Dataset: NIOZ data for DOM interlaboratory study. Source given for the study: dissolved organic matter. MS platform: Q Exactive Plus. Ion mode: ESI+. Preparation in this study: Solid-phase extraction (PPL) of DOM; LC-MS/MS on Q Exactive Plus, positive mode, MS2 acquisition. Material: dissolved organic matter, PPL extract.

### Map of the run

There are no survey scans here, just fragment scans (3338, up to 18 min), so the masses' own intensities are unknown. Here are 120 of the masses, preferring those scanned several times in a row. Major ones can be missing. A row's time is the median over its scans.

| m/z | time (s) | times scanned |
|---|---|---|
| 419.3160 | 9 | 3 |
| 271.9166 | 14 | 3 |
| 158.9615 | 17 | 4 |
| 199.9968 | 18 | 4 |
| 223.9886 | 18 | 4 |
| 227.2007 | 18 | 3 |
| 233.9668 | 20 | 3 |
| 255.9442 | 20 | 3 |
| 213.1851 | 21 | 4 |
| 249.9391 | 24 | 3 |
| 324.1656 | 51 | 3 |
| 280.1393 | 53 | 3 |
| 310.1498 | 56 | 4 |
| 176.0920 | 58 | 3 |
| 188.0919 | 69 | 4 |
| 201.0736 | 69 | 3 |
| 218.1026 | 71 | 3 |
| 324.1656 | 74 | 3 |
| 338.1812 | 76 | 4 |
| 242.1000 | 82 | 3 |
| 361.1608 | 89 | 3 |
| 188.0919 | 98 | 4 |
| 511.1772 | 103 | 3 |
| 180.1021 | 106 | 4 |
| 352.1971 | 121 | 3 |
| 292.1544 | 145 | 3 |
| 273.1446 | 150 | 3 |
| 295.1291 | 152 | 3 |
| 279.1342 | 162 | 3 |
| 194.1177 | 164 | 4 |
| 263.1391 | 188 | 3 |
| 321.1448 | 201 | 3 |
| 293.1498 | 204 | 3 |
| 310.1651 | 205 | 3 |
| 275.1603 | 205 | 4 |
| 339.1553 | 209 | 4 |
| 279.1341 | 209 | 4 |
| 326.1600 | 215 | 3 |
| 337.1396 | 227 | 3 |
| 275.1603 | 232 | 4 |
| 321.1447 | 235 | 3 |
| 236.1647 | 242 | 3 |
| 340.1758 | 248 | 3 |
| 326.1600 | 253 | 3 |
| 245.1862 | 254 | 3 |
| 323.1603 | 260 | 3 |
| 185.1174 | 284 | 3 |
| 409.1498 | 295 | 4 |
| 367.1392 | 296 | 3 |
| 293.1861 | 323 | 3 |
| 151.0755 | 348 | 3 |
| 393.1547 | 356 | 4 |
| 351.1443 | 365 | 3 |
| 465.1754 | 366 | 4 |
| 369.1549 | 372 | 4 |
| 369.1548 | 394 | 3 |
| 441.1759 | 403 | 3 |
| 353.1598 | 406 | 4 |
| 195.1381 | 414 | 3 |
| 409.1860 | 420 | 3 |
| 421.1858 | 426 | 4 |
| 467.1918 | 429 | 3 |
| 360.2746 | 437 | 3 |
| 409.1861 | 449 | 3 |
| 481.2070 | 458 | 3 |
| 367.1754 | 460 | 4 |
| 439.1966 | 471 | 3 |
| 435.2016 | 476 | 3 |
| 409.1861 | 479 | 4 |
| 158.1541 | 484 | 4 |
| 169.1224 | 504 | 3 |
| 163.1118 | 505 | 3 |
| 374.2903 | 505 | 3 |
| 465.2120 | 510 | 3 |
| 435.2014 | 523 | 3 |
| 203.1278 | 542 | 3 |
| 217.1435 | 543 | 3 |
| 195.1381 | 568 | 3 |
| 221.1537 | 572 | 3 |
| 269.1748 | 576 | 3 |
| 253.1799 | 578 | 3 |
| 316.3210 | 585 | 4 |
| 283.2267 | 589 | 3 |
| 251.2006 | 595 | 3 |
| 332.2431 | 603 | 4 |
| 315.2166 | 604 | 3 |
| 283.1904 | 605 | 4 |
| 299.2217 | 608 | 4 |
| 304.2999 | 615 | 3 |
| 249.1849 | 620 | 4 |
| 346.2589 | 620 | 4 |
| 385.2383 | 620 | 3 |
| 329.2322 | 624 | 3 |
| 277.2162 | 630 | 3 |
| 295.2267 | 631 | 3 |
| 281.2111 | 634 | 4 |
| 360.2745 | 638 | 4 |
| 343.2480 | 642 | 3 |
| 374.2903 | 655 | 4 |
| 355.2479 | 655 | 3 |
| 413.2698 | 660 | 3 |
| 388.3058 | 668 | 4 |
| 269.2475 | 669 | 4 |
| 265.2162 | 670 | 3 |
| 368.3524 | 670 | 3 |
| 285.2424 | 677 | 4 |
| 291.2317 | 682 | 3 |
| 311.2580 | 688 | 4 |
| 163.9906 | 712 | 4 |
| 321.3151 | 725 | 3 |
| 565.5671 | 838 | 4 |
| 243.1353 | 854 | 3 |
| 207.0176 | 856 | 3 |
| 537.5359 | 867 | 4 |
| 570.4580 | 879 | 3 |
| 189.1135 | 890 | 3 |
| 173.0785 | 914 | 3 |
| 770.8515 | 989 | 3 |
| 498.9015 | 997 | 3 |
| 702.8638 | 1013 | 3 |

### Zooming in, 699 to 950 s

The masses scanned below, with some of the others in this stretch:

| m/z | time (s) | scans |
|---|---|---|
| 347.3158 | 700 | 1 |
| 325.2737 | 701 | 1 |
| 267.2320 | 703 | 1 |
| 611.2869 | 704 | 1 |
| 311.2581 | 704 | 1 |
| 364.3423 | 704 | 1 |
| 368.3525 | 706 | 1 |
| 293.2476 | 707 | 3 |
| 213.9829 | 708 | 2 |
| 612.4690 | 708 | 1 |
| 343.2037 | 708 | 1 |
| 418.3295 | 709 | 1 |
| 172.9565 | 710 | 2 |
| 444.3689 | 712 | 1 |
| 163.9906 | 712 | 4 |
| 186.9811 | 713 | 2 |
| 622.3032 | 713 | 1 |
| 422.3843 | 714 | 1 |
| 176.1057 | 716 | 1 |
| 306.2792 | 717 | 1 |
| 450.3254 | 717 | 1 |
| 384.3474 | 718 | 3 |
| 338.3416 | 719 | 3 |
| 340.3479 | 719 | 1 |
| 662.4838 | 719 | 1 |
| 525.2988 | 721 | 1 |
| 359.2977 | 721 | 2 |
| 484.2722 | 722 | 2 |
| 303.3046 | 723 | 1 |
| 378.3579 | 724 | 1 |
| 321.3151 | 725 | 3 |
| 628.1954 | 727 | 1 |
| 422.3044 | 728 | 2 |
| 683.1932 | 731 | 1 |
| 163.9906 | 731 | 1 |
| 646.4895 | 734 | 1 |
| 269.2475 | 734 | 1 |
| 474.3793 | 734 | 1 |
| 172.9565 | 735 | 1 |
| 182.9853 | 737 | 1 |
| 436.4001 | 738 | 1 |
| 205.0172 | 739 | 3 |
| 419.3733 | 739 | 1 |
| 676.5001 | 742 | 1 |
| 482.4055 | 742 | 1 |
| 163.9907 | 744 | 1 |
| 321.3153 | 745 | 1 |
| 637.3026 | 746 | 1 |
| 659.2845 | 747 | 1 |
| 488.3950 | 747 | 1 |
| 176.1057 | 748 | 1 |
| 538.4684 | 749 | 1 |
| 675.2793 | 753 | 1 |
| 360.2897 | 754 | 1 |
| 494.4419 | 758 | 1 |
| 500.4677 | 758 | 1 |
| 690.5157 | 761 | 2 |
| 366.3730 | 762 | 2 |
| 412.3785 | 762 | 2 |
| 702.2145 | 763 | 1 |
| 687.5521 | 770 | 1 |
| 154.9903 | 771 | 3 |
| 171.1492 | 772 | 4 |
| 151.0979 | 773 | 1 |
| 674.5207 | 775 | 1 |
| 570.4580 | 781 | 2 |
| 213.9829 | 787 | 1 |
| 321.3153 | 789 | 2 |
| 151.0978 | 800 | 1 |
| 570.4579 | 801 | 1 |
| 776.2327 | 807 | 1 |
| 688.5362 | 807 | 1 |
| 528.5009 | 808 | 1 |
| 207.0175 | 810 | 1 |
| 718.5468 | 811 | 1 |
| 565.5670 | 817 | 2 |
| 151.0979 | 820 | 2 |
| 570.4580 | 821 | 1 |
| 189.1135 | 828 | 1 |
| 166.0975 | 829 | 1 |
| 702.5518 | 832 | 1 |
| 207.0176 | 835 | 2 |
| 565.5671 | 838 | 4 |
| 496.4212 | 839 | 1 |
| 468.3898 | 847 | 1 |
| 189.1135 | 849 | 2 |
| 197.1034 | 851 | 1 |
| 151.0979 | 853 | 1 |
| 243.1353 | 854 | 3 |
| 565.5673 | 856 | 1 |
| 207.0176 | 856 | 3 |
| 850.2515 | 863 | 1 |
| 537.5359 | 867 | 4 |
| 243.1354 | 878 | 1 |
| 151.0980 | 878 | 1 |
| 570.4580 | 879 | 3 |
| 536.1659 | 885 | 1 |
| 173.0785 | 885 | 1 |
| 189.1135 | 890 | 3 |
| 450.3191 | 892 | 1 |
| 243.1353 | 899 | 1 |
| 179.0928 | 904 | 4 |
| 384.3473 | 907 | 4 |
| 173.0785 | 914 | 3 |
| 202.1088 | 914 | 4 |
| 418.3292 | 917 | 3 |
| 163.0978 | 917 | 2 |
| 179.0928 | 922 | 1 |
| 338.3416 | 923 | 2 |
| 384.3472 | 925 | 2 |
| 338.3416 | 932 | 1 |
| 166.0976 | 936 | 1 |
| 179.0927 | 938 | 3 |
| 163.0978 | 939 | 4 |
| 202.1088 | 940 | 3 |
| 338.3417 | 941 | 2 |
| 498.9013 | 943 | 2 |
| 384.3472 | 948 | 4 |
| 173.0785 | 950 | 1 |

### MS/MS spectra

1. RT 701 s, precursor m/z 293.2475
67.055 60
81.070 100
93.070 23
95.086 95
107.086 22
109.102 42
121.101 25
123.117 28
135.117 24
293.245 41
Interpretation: Ion formula C19H33O2+; adduct and structure open. Likely class: Fatty Acyls.
Peak assignments:
135.117 C10H15+
123.117 C9H15+
121.101 C9H13+
109.102 C8H13+
107.086 C8H11+
95.086 C7H11+
93.070 C7H9+
81.070 C6H9+
67.055 C5H7+

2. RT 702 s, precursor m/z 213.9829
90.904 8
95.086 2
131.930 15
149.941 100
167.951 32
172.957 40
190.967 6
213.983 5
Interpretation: Likely inorganic or metal-containing ion.

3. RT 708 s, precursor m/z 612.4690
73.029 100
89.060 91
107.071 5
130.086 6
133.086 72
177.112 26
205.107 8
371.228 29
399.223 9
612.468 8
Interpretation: Likely formula C31H62O10 ([M+NH4]+, ion C31H66NO10+).
Peak assignments:
612.468 C31H66NO10+ (precursor)
399.223 C17H35O10+
371.228 C16H35O9+
205.107 C9H17O5+
177.112 C8H17O4+
133.086 C6H13O3+
107.071 C4H11O3+
89.060 C4H9O2+
73.029 C3H5O2+

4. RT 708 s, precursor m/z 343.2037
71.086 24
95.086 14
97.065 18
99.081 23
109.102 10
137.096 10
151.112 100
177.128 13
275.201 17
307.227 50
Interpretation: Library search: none. No confident formula. Precursor loses HCl to 307.227. By mass alone: 151.112 C10H15O+, 137.096 C9H13O+, 109.102 C8H13+, 99.081 C6H11O+, 97.065 C6H9O+, 95.086 C7H11+, 71.086 C5H11+.

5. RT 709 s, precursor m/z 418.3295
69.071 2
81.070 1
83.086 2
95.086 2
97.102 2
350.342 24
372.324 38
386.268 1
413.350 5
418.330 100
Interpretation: Ion formula probably C24H45NNaO3+.
Peak assignments:
418.330 C24H45NNaO3+ (precursor)
372.324 C23H43NNaO+
350.342 C23H44NO+
97.102 C7H13+
95.086 C7H11+
83.086 C6H11+
69.071 C5H9+

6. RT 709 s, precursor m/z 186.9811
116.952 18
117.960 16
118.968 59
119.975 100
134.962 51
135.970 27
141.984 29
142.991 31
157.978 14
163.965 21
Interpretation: Likely inorganic or metal-containing ion.

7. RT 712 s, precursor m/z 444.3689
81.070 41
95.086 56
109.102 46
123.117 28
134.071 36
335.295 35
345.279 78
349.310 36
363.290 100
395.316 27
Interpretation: Likely formula C25H46O5 ([M+NH4]+, ion C25H50NO5+).
Peak assignments:
395.316 C24H43O4+
363.290 C23H39O3+
345.279 C23H37O2+
335.295 C22H39O2+
123.117 C9H15+
109.102 C8H13+
95.086 C7H11+
81.070 C6H9+

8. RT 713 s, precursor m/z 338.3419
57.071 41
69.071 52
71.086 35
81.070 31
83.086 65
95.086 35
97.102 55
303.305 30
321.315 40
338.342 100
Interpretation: Ion formula C22H44NO+; adduct and structure open.
Peak assignments:
338.342 C22H44NO+ (precursor)
303.305 C22H39+
97.102 C7H13+
95.086 C7H11+
83.086 C6H11+
81.070 C6H9+
71.086 C5H11+
69.071 C5H9+
57.071 C4H9+

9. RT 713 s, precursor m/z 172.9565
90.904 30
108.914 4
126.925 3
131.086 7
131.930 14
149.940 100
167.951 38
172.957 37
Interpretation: Likely inorganic or metal-containing ion.

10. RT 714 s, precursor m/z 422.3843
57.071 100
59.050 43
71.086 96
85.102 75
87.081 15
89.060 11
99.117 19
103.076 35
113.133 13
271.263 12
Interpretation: Likely formula C23H48O5 ([M+NH4]+, ion C23H52NO5+). Likely class: Organooxygen compounds.
Peak assignments:
113.133 C8H17+
103.076 C5H11O2+
99.117 C7H15+
87.081 C5H11O+
85.102 C6H13+
71.086 C5H11+
59.050 C3H7O+
57.071 C4H9+

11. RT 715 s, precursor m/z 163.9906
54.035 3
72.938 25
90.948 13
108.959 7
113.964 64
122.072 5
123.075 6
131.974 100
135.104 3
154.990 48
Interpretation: Probably not a sample metabolite as such: iron adduct ion, FeC5H6N3+.

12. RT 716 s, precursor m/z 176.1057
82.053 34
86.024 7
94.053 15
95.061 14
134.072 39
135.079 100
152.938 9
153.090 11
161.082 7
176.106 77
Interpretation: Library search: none. No confident formula. By mass alone: 134.072 C7H8N3+.

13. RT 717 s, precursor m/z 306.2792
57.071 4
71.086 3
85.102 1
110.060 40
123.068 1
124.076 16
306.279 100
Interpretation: Tentatively 4-(tetradecylamino)phenol, CCCCCCCCCCCCCCNc1ccc(O)cc1 or a related isomer (C20H35NO, [M+H]+).
Peak assignments:
306.279 C20H36NO+ (precursor)
124.076 C7H10NO+
110.060 C6H8NO+
71.086 C5H11+
57.071 C4H9+

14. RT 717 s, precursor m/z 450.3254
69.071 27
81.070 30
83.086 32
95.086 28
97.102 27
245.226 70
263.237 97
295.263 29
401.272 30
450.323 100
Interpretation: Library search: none. No confident formula. By mass alone: 97.102 C7H13+, 95.086 C7H11+, 83.086 C6H11+, 81.070 C6H9+, 69.071 C5H9+.

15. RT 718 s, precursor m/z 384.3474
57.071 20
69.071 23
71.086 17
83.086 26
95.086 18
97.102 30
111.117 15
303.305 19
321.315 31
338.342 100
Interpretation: Likely formula C23H45NO3 ([M+H]+, ion C23H46NO3+).
Chance of each structure for C23H45NO3 [M+H]+:
23-amino-23-oxotricosanoic acid, NC(=O)CCCCCCCCCCCCCCCCCCCCCC(=O)O: 14%
not listed: 86%
Peak assignments:
338.342 C22H44NO+
321.315 C22H41O+
303.305 C22H39+
111.117 C8H15+
97.102 C7H13+
95.086 C7H11+
83.086 C6H11+
71.086 C5H11+
69.071 C5H9+
57.071 C4H9+

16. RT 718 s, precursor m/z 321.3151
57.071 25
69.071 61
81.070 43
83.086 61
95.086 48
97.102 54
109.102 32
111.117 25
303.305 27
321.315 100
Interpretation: Ion formula C22H41O+; adduct and structure open. Likely class: Fatty Acyls.
Peak assignments:
321.315 C22H41O+ (precursor)
303.305 C22H39+
111.117 C8H15+
109.102 C8H13+
97.102 C7H13+
95.086 C7H11+
83.086 C6H11+
81.070 C6H9+
69.071 C5H9+
57.071 C4H9+

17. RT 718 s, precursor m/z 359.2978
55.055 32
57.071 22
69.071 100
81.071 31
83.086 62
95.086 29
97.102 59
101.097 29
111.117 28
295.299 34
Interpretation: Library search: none. No confident formula. By mass alone: 111.117 C8H15+, 101.097 C6H13O+, 97.102 C7H13+, 95.086 C7H11+, 83.086 C6H11+, 81.071 C6H9+, 69.071 C5H9+.

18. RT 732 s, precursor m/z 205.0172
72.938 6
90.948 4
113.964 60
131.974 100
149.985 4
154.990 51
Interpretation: Likely inorganic or metal-containing ion.

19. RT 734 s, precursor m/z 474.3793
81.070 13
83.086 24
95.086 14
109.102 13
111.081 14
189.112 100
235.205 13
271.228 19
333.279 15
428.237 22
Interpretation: Likely formula C26H48O6 ([M+NH4]+, ion C26H52NO6+). This scan alone may not settle the call.
Peak assignments:
271.228 C16H31O3+
189.112 C9H17O4+
111.081 C7H11O+
109.102 C8H13+
95.086 C7H11+
83.086 C6H11+
81.070 C6H9+

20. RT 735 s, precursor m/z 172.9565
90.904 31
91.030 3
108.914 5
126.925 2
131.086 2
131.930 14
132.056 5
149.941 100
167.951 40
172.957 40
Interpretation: Likely inorganic or metal-containing ion.

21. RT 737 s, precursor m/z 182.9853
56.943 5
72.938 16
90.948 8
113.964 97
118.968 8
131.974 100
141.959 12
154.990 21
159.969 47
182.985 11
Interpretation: Likely inorganic or metal-containing ion.

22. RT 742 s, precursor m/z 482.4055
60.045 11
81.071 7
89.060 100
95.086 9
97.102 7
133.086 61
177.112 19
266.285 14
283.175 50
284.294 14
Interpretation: Likely formula C25H52O7 ([M+NH4]+, ion C25H56NO7+).
Chance of each structure for C25H52O7 [M+NH4]+:
CCCCCCCCCCCCCOCCOCCOCCOCCOCCOCCO: 13%
CCCCCCCCCCCC(C)OCCOCCOCCOCCOCCOCCO (in silico): 7%
not listed: 80%
Peak assignments:
283.175 C12H27O7+
97.102 C7H13+
95.086 C7H11+
81.071 C6H9+

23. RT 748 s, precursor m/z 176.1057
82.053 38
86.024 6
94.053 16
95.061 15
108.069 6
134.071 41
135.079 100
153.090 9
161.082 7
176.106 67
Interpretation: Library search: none. No confident formula. By mass alone: 161.082 C8H9N4+, 134.071 C7H8N3+.

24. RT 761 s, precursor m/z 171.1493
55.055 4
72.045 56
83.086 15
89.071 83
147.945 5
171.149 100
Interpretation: Likely formula C9H18N2O ([M+H]+, ion C9H19N2O+).
Chance of each structure for C9H18N2O [M+H]+:
3-Cyclohexyl-1,1-dimethylurea, CN(C)C(=O)NC1CCCCC1: 28%
not listed: 72%
Peak assignments:
171.149 C9H19N2O+ (precursor)
89.071 C3H9N2O+
83.086 C6H11+
72.045 C3H6NO+
55.055 C4H7+

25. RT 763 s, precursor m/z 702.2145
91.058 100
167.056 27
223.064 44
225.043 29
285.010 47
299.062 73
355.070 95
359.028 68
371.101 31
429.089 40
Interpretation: Likely siloxane background ion.

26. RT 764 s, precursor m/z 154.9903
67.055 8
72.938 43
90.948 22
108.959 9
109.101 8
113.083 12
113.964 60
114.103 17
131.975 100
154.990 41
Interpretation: Probably not a sample metabolite as such: iron adduct ion, FeC4H7N2O+.

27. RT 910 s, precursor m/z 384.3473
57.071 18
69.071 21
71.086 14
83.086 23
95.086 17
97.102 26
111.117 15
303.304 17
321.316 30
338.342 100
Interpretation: Likely formula C23H45NO3 ([M+H]+, ion C23H46NO3+).
Chance of each structure for C23H45NO3 [M+H]+:
23-amino-23-oxotricosanoic acid, NC(=O)CCCCCCCCCCCCCCCCCCCCCC(=O)O: 14%
not listed: 86%
Peak assignments:
338.342 C22H44NO+
321.316 C22H41O+
111.117 C8H15+
97.102 C7H13+
95.086 C7H11+
83.086 C6H11+
71.086 C5H11+
69.071 C5H9+
57.071 C4H9+

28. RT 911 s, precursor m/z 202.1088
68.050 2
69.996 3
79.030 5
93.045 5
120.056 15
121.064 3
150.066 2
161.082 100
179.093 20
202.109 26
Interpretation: Ion formula C10H12N5+; adduct and structure open.
Peak assignments:
202.109 C10H12N5+ (precursor)
161.082 C8H9N4+
120.056 C6H6N3+
93.045 C5H5N2+
79.030 C4H3N2+

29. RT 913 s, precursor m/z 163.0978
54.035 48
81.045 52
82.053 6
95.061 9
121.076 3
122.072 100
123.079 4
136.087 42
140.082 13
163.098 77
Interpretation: Ion formula C8H11N4+; adduct and structure open.
Peak assignments:
163.098 C8H11N4+ (precursor)
136.087 C7H10N3+
122.072 C6H8N3+
95.061 C5H7N2+
81.045 C4H5N2+
54.035 C3H4N+

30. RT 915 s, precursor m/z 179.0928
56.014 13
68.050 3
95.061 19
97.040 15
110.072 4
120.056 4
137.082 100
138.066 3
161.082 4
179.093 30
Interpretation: Ion formula C8H11N4O+; adduct and structure open.
Peak assignments:
179.093 C8H11N4O+ (precursor)
161.082 C8H9N4+
137.082 C6H9N4+
97.040 C4H5N2O+
95.061 C5H7N2+
56.014 C2H2NO+

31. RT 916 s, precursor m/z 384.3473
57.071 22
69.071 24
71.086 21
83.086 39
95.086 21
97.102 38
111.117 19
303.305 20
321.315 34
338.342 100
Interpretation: Likely formula C23H45NO3 ([M+H]+, ion C23H46NO3+).
Chance of each structure for C23H45NO3 [M+H]+:
23-amino-23-oxotricosanoic acid, NC(=O)CCCCCCCCCCCCCCCCCCCCCC(=O)O: 14%
not listed: 86%
Peak assignments:
338.342 C22H44NO+
321.315 C22H41O+
303.305 C22H39+
111.117 C8H15+
97.102 C7H13+
95.086 C7H11+
83.086 C6H11+
71.086 C5H11+
69.071 C5H9+
57.071 C4H9+

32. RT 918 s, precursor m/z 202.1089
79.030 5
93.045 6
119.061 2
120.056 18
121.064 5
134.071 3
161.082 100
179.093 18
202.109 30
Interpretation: Ion formula C10H12N5+; adduct and structure open.
Peak assignments:
202.109 C10H12N5+ (precursor)
161.082 C8H9N4+
120.056 C6H6N3+
93.045 C5H5N2+
79.030 C4H3N2+

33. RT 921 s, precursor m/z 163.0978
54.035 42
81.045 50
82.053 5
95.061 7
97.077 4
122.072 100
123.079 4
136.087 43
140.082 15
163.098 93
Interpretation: Ion formula C8H11N4+; adduct and structure open.
Peak assignments:
163.098 C8H11N4+ (precursor)
136.087 C7H10N3+
122.072 C6H8N3+
95.061 C5H7N2+
81.045 C4H5N2+
54.035 C3H4N+

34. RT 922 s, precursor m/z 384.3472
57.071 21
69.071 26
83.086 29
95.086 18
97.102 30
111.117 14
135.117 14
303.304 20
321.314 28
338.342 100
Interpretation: Likely formula C23H45NO3 ([M+H]+, ion C23H46NO3+).
Chance of each structure for C23H45NO3 [M+H]+:
23-amino-23-oxotricosanoic acid, NC(=O)CCCCCCCCCCCCCCCCCCCCCC(=O)O: 14%
not listed: 86%
Peak assignments:
338.342 C22H44NO+
135.117 C10H15+
111.117 C8H15+
97.102 C7H13+
95.086 C7H11+
83.086 C6H11+
69.071 C5H9+
57.071 C4H9+

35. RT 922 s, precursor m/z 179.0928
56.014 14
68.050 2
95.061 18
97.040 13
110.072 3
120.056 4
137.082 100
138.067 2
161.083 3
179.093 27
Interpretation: Ion formula C8H11N4O+; adduct and structure open.
Peak assignments:
179.093 C8H11N4O+ (precursor)
137.082 C6H9N4+
97.040 C4H5N2O+
95.061 C5H7N2+
56.014 C2H2NO+

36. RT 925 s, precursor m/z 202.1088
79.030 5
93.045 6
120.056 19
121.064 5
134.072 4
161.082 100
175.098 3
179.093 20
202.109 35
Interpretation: Ion formula C10H12N5+; adduct and structure open.
Peak assignments:
202.109 C10H12N5+ (precursor)
161.082 C8H9N4+
120.056 C6H6N3+
93.045 C5H5N2+
79.030 C4H3N2+

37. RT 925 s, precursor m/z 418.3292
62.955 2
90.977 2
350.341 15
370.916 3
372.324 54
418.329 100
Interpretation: Ion formula C24H45NNaO3+; adduct and structure open.
Peak assignments:
418.329 C24H45NNaO3+ (precursor)
372.324 C23H43NNaO+

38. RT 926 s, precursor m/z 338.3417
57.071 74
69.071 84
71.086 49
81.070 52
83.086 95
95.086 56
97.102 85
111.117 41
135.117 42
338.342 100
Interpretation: Ion formula C22H44NO+; adduct and structure open.
Peak assignments:
338.342 C22H44NO+ (precursor)
135.117 C10H15+
111.117 C8H15+
97.102 C7H13+
95.086 C7H11+
83.086 C6H11+
81.070 C6H9+
71.086 C5H11+
69.071 C5H9+
57.071 C4H9+

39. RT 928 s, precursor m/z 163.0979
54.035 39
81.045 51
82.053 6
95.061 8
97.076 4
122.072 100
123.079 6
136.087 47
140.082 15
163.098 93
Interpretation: Ion formula C8H11N4+; adduct and structure open.
Peak assignments:
163.098 C8H11N4+ (precursor)
136.087 C7H10N3+
122.072 C6H8N3+
97.076 C5H9N2+
95.061 C5H7N2+
81.045 C4H5N2+
54.035 C3H4N+

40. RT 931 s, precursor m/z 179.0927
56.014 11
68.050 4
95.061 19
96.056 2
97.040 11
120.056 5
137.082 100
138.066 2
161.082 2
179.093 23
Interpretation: Ion formula C8H11N4O+; adduct and structure open.
Peak assignments:
179.093 C8H11N4O+ (precursor)
137.082 C6H9N4+
120.056 C6H6N3+
97.040 C4H5N2O+
95.061 C5H7N2+
56.014 C2H2NO+

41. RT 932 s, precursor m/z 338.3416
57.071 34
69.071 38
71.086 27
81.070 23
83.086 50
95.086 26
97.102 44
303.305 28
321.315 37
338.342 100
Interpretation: Ion formula C22H44NO+; adduct and structure open. Likely class: Fatty Acyls.
Peak assignments:
338.342 C22H44NO+ (precursor)
303.305 C22H39+
97.102 C7H13+
95.086 C7H11+
83.086 C6H11+
81.070 C6H9+
71.086 C5H11+
69.071 C5H9+
57.071 C4H9+

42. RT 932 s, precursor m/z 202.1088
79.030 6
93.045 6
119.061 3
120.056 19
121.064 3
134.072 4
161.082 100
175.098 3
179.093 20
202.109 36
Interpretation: Ion formula C10H12N5+; adduct and structure open.
Peak assignments:
202.109 C10H12N5+ (precursor)
161.082 C8H9N4+
120.056 C6H6N3+
93.045 C5H5N2+
79.030 C4H3N2+

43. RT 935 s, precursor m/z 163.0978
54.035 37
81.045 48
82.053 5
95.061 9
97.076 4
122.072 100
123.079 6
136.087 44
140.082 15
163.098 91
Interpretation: Ion formula C8H11N4+; adduct and structure open.
Peak assignments:
163.098 C8H11N4+ (precursor)
136.087 C7H10N3+
122.072 C6H8N3+
97.076 C5H9N2+
95.061 C5H7N2+
81.045 C4H5N2+
54.035 C3H4N+

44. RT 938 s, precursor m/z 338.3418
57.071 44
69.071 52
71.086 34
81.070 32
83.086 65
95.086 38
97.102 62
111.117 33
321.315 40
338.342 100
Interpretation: Ion formula C22H44NO+; adduct and structure open. Likely class: Fatty Acyls.
Peak assignments:
338.342 C22H44NO+ (precursor)
321.315 C22H41O+
111.117 C8H15+
97.102 C7H13+
95.086 C7H11+
83.086 C6H11+
81.070 C6H9+
71.086 C5H11+
69.071 C5H9+
57.071 C4H9+

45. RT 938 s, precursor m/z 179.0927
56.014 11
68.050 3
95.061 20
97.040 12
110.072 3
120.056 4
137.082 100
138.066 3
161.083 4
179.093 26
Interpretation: Ion formula C8H11N4O+; adduct and structure open.
Peak assignments:
179.093 C8H11N4O+ (precursor)
161.083 C8H9N4+
137.082 C6H9N4+
120.056 C6H6N3+
97.040 C4H5N2O+
95.061 C5H7N2+
56.014 C2H2NO+

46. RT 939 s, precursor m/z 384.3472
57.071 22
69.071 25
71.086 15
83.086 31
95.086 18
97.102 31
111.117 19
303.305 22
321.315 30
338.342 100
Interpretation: Likely formula C23H45NO3 ([M+H]+, ion C23H46NO3+).
Chance of each structure for C23H45NO3 [M+H]+:
23-amino-23-oxotricosanoic acid, NC(=O)CCCCCCCCCCCCCCCCCCCCCC(=O)O: 14%
not listed: 86%
Peak assignments:
338.342 C22H44NO+
321.315 C22H41O+
303.305 C22H39+
111.117 C8H15+
97.102 C7H13+
95.086 C7H11+
83.086 C6H11+
71.086 C5H11+
69.071 C5H9+
57.071 C4H9+

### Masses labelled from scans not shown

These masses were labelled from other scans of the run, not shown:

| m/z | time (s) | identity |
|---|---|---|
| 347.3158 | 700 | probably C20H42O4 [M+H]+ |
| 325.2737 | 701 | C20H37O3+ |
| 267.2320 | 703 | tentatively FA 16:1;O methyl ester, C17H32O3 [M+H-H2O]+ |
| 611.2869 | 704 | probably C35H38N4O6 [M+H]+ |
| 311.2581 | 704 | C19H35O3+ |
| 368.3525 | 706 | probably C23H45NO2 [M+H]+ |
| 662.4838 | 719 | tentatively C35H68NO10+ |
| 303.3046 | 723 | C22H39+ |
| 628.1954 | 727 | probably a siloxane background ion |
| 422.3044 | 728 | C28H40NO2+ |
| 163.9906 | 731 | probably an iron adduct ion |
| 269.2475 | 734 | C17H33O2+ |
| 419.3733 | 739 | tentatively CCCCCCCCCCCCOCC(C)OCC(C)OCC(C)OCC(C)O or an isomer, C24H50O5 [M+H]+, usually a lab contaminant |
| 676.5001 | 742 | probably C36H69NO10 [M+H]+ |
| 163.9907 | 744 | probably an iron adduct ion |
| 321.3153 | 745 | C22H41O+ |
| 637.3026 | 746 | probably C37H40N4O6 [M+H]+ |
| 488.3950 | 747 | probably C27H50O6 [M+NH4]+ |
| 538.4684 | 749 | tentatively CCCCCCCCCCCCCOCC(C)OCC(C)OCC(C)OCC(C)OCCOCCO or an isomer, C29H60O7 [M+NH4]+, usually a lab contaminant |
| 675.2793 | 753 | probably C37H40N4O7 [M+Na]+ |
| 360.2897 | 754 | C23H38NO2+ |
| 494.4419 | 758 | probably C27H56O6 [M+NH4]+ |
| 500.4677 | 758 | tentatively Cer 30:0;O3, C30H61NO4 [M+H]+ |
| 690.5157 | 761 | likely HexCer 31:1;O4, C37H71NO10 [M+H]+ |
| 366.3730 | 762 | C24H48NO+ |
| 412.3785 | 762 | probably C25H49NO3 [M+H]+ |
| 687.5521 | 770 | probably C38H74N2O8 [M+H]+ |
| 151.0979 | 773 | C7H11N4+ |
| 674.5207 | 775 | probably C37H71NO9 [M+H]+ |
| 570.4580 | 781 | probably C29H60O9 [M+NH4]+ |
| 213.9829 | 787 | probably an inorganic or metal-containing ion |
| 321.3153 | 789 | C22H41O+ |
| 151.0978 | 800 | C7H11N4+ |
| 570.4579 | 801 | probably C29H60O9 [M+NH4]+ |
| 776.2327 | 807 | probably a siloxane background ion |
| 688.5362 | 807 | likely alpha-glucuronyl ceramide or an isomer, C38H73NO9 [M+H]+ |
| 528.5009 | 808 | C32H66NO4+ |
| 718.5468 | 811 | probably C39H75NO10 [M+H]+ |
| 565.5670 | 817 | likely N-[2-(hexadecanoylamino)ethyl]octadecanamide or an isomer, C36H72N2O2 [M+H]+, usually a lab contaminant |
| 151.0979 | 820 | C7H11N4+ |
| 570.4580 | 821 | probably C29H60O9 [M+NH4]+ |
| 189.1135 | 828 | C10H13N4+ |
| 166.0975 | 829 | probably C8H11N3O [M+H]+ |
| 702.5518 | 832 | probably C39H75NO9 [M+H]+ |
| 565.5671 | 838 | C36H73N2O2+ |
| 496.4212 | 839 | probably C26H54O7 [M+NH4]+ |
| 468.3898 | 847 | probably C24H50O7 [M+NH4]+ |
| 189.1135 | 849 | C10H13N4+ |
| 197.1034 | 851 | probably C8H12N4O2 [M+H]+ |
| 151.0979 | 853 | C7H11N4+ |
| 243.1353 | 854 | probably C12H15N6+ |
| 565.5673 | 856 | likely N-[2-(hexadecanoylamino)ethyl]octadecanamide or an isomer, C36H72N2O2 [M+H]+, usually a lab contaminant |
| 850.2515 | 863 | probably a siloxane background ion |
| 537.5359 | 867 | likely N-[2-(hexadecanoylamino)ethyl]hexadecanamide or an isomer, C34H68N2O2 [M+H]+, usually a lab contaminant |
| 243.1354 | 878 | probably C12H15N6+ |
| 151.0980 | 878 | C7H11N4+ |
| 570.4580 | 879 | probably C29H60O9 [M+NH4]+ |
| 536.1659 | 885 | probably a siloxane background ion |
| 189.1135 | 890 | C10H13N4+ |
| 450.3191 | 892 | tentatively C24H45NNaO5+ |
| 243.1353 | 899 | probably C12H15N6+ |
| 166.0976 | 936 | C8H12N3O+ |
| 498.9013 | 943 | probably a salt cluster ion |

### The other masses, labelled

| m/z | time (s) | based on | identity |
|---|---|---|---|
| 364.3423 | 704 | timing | probably [M+NH4]+ of the molecule that gives 347.3158 (C20H42O4) |
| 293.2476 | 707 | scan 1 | C19H33O2+ |
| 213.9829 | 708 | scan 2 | probably an inorganic or metal-containing ion |
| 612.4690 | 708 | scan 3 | probably C31H62O10 [M+NH4]+ |
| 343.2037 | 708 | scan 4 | no label |
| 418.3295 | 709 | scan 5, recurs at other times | tentatively C24H45NNaO3+ (perhaps background, or a peak's tail) |
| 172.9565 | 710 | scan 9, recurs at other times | probably an inorganic or metal-containing ion (perhaps background, or a peak's tail) |
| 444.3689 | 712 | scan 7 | probably C25H46O5 [M+NH4]+ |
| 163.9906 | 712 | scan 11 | probably an iron adduct ion |
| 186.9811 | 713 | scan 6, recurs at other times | probably an inorganic or metal-containing ion (perhaps background, or a peak's tail) |
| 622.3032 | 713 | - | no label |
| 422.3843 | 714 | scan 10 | probably C23H48O5 [M+NH4]+ |
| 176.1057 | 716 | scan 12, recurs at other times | no label (perhaps background, or a peak's tail) |
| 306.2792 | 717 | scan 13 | tentatively 4-(tetradecylamino)phenol or an isomer, C20H35NO [M+H]+ |
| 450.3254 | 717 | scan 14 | no label |
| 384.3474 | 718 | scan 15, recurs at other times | probably C23H45NO3 [M+H]+ (perhaps background, or a peak's tail) |
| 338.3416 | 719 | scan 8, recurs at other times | C22H44NO+ (perhaps background, or a peak's tail) |
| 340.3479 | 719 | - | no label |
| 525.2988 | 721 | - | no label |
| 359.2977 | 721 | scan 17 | no label |
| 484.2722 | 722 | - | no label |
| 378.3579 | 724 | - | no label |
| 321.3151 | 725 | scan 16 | C22H41O+ |
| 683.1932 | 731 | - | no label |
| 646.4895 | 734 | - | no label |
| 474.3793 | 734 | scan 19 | probably C26H48O6 [M+NH4]+ |
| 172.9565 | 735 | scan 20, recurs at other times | probably an inorganic or metal-containing ion (perhaps background, or a peak's tail) |
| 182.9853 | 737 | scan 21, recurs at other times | probably an inorganic or metal-containing ion (perhaps background, or a peak's tail) |
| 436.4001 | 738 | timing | probably [M+NH4]+ of the molecule that gives 419.3733 (tentatively CCCCCCCCCCCCOCC(C)OCC(C)OCC(C)OCC(C)O or an isomer), usually a lab contaminant |
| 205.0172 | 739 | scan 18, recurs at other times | probably an inorganic or metal-containing ion (perhaps background, or a peak's tail) |
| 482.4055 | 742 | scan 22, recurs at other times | probably C25H52O7 [M+NH4]+ (perhaps background, or a peak's tail) |
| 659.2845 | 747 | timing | probably [M+Na]+ of the molecule that gives 637.3026 (C37H40N4O6) |
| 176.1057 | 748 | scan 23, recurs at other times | no label (perhaps background, or a peak's tail) |
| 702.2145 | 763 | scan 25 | probably a siloxane background ion |
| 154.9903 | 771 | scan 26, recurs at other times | probably an iron adduct ion (perhaps background, or a peak's tail) |
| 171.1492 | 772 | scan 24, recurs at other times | probably C9H18N2O [M+H]+ (perhaps background, or a peak's tail) |
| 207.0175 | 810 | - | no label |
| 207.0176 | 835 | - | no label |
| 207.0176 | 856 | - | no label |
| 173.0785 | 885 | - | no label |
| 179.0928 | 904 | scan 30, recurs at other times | C8H11N4O+ (perhaps background, or a peak's tail) |
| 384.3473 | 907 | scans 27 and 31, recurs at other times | probably C23H45NO3 [M+H]+ (perhaps background, or a peak's tail) |
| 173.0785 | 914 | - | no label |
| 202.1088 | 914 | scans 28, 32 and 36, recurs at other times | C10H12N5+ (perhaps background, or a peak's tail) |
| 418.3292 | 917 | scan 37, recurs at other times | C24H45NNaO3+ (perhaps background, or a peak's tail) |
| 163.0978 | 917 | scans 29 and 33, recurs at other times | C8H11N4+ (perhaps background, or a peak's tail) |
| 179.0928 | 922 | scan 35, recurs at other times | C8H11N4O+ (perhaps background, or a peak's tail) |
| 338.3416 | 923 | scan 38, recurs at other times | C22H44NO+ (perhaps background, or a peak's tail) |
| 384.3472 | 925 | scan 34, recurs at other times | probably C23H45NO3 [M+H]+ (perhaps background, or a peak's tail) |
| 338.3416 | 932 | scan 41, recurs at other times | C22H44NO+ (perhaps background, or a peak's tail) |
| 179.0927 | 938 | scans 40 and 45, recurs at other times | C8H11N4O+ (perhaps background, or a peak's tail) |
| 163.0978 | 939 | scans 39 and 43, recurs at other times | C8H11N4+ (perhaps background, or a peak's tail) |
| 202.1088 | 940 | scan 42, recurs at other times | C10H12N5+ (perhaps background, or a peak's tail) |
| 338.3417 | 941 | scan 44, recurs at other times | C22H44NO+ (perhaps background, or a peak's tail) |
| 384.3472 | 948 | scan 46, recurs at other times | probably C23H45NO3 [M+H]+ (perhaps background, or a peak's tail) |
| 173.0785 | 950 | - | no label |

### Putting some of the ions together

- At 700 s, 2 masses probably come from one molecule, C20H42O4: 347.3158 [M+H]+ and 364.3423 [M+NH4]+.
- At 739 s, 2 masses probably come from one molecule, tentatively CCCCCCCCCCCCOCC(C)OCC(C)OCC(C)OCC(C)O or an isomer (C24H50O5), usually a lab contaminant: 419.3733 [M+H]+ and 436.4001 [M+NH4]+.
- At 746 s, 2 masses probably come from one molecule, C37H40N4O6: 637.3026 [M+H]+ and 659.2845 [M+Na]+.